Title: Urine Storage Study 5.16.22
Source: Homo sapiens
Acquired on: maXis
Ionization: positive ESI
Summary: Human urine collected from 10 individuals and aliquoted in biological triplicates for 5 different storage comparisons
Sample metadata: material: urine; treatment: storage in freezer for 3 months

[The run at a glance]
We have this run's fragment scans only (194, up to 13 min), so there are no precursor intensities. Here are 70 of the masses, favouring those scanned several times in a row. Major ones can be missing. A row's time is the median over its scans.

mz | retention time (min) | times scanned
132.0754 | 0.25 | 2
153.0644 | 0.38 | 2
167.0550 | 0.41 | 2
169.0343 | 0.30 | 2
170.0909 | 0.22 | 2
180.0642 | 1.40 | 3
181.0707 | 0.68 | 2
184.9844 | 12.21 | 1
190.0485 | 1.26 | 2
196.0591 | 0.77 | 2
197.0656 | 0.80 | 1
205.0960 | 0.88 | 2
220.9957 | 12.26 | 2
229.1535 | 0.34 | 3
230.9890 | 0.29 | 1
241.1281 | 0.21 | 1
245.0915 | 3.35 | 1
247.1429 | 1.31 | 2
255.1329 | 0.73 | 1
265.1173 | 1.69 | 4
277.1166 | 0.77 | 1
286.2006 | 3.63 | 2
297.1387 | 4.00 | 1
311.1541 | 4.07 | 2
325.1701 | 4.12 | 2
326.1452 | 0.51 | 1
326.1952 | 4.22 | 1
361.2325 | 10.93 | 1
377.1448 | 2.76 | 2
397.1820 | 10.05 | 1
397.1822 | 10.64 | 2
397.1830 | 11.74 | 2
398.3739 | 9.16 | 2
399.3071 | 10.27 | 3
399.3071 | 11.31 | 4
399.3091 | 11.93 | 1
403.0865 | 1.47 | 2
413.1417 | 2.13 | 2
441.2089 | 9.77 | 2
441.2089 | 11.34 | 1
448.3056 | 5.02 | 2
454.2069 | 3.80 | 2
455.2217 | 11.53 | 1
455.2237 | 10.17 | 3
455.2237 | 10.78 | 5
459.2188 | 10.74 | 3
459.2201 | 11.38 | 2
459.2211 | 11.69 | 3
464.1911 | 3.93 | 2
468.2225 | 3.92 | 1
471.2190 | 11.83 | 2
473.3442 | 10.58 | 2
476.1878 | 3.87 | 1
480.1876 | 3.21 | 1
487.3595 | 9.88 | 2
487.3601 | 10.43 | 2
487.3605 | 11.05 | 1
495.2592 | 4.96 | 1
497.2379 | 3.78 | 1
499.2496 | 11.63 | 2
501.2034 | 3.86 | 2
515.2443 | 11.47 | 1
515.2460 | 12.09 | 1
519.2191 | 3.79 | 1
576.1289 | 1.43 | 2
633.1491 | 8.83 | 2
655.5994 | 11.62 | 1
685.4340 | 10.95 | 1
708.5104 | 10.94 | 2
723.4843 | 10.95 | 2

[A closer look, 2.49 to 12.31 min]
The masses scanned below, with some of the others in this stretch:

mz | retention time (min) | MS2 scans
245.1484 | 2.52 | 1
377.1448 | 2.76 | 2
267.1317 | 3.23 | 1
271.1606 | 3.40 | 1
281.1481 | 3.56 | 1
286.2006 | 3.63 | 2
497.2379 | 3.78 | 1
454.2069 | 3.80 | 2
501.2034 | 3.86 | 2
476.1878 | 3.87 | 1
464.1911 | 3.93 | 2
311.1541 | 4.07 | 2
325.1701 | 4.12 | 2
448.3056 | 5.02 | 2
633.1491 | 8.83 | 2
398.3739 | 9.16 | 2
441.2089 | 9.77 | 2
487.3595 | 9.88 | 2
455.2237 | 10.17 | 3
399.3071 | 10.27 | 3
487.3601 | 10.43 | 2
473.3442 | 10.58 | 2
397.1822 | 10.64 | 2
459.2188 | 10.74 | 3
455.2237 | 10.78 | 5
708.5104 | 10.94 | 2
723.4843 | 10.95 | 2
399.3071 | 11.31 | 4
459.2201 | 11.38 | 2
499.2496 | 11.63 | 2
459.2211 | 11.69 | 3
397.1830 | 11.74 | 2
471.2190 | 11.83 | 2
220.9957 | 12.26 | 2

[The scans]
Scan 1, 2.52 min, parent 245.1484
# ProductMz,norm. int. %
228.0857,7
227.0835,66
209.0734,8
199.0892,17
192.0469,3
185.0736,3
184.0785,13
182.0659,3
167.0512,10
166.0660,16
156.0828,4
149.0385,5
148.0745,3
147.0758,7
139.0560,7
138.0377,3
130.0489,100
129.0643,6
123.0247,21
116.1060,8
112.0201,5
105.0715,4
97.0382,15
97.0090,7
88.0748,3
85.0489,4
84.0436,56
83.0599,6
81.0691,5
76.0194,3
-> Peaks explained: 130.0489 C5H8NO3+, 116.1060 C6H14NO+, 97.0382 C4H5N2O+, 84.0436 C4H6NO+. [M+H]+ of C11H20N2O4; probably hexanoylglutamine, CCCCCC(=O)NC(CCC(N)=O)C(=O)O or a near isomer. (p = 0.82). Likely class: Carboxylic acids and derivatives.
Ranked candidates for C11H20N2O4 [M+H]+: hexanoylglutamine, CCCCCC(=O)NC(CCC(N)=O)C(=O)O (42%) | isocaproylglutamine, CC(C)CCC(=O)NC(CCC(N)=O)C(=O)O (9%) | none of these (49%)

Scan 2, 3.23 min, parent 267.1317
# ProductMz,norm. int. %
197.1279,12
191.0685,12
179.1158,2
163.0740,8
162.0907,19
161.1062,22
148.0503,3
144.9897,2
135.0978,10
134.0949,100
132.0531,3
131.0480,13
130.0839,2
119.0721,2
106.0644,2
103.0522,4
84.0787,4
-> Best ion formula, uncertain: C13H19N2O4+. This spectrum alone may not be enough to confirm it. (p = 0.69).
Ranked candidates for C13H18N2O4 [M+H]+: COC(=O)c1cc(NC(CC(C)C)C(=O)O)ccn1 (12%) | COC(=O)c1ccc(NC(CC(C)C)C(=O)O)cn1 (in silico) (11%) | none of these (77%)

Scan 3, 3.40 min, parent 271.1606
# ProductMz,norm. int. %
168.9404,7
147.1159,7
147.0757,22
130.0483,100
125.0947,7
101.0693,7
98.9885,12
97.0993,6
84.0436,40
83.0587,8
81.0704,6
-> Fragments with one fitting formula: 101.0693 C4H9N2O+, 97.0993 C7H13+.

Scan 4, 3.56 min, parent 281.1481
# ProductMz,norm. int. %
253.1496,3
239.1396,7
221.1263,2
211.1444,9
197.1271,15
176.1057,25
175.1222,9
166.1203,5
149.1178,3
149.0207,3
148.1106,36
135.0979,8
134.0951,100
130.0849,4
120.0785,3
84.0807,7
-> Assigned ions: 176.1057 C11H14NO+, 148.1106 C10H14N+, 134.0951 C9H12N+. Likely formula C14H20N2O4 ([M+H]+, ion C14H21N2O4+). (p = 0.83).
Ranked candidates for C14H20N2O4 [M+H]+: CC(=O)NC(CCCCn1c(C)ccc1C=O)C(=O)O (in silico) (17%) | none of these (83%)

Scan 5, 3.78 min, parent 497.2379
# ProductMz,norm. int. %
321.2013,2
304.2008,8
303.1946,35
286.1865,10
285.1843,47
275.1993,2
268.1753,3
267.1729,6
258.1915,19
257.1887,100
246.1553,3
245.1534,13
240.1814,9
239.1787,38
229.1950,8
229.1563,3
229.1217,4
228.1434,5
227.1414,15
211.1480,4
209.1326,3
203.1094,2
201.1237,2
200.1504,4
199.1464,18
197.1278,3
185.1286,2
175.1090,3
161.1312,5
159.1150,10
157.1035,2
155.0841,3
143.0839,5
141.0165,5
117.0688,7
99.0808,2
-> Likely formula C25H36O10 ([M+H]+, ion C25H37O10+). (p = 0.88)

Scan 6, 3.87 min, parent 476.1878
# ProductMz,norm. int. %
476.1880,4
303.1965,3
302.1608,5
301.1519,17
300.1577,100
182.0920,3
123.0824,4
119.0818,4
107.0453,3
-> Likely formula C22H31NO9 ([M+Na]+, ion C22H31NNaO9+). Another ion of the same compound would help confirm this. (p = 0.80)

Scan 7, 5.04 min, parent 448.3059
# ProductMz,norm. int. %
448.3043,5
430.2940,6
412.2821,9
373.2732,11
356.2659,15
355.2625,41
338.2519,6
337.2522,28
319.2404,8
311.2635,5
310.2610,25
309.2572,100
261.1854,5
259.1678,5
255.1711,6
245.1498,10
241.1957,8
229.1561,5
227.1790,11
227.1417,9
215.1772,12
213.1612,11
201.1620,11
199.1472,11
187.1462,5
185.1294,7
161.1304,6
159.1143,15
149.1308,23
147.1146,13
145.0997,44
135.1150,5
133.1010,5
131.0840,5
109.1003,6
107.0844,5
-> Fragment formulas: 355.2625 C24H35O2+, 145.0997 C11H13+. Composition C26H42NO5+; not identified further. (p = 1.00) Likely class: Steroids and steroid derivatives.

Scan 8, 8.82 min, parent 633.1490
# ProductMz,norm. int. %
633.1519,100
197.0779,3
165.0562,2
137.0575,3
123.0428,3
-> Likely siloxane background ion. A better scan would help confirm this. (p = 0.93)

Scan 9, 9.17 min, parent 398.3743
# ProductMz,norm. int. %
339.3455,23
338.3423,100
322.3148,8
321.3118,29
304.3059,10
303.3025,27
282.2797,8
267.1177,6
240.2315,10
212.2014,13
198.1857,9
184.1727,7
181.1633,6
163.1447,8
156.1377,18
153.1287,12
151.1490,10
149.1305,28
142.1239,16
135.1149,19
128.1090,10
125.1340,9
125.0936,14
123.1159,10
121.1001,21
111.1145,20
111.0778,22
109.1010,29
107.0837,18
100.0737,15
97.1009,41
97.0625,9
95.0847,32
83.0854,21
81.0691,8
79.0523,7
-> Fragments with one fitting formula: 149.1305 C11H17+, 109.1010 C8H13+, 97.1009 C7H13+, 95.0847 C7H11+, 83.0854 C6H11+.

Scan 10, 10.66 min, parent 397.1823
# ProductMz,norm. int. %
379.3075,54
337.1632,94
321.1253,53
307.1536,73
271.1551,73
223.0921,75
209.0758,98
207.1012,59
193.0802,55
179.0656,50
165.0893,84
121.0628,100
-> Likely formula C18H30O8 ([M+Na]+, ion C18H30NaO8+). A better scan would help confirm this. (p = 0.89)

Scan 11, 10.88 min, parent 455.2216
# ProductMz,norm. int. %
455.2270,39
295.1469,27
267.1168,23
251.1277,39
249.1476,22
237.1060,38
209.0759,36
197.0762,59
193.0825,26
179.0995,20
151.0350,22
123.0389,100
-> Best ion formula, uncertain: C23H31N6O2S+. A better scan would help confirm this. (p = 0.64)

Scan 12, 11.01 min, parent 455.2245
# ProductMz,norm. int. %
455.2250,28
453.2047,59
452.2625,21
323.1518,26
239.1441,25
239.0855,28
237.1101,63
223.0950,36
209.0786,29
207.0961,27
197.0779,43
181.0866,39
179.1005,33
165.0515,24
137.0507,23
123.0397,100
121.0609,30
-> Best ion formula, uncertain: C23H31N6O2S+. A better scan would help confirm this. (p = 0.59)

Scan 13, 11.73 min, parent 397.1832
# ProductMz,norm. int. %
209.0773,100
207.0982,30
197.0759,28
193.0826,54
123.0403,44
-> Likely formula C18H30O8 ([M+Na]+, ion C18H30NaO8+). A better scan would help confirm this. (p = 0.75)

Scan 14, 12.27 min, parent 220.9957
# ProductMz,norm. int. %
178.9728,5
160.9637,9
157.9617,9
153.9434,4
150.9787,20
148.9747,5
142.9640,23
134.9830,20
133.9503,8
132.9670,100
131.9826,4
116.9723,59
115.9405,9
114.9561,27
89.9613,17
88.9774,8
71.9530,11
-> Likely inorganic or metal-containing ion. (p = 0.80)

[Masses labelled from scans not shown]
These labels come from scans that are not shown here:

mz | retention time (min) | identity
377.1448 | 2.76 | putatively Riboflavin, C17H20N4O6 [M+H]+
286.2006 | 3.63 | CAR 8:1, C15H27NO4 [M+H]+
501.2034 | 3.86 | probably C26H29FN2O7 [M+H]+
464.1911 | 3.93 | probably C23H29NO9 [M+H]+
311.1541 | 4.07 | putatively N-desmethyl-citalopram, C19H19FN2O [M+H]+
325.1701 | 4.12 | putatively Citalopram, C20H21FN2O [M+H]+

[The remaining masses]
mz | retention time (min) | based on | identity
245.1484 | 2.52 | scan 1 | likely hexanoylglutamine or an isomer, C11H20N2O4 [M+H]+
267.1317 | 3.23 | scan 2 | tentatively C13H19N2O4+
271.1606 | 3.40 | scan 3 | unlabelled
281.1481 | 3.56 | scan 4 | probably C14H20N2O4 [M+H]+
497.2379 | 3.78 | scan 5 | probably C25H36O10 [M+H]+
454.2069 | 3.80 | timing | probably [M+H]+ of the molecule that gives 476.1878 (C22H31NO9)
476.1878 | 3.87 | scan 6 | probably C22H31NO9 [M+Na]+
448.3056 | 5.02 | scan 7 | C26H42NO5+
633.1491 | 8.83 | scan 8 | probably a siloxane background ion
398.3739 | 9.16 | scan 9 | unlabelled
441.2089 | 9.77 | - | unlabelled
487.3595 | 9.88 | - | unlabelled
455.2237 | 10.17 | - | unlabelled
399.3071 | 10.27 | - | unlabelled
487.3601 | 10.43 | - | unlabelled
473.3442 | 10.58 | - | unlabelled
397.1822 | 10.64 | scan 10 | probably C18H30O8 [M+Na]+
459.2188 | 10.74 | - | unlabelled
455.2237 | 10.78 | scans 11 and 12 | tentatively C23H31N6O2S+
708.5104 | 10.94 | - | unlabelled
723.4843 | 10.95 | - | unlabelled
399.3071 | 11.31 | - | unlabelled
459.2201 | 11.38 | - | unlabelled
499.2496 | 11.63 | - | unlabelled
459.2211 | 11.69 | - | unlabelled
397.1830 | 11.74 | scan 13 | probably C18H30O8 [M+Na]+
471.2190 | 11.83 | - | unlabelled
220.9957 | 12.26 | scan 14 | probably an inorganic or metal-containing ion

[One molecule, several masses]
- At 3.87 min, 2 masses probably come from one molecule, C22H31NO9: 476.1878 [M+Na]+ and 454.2069 [M+H]+.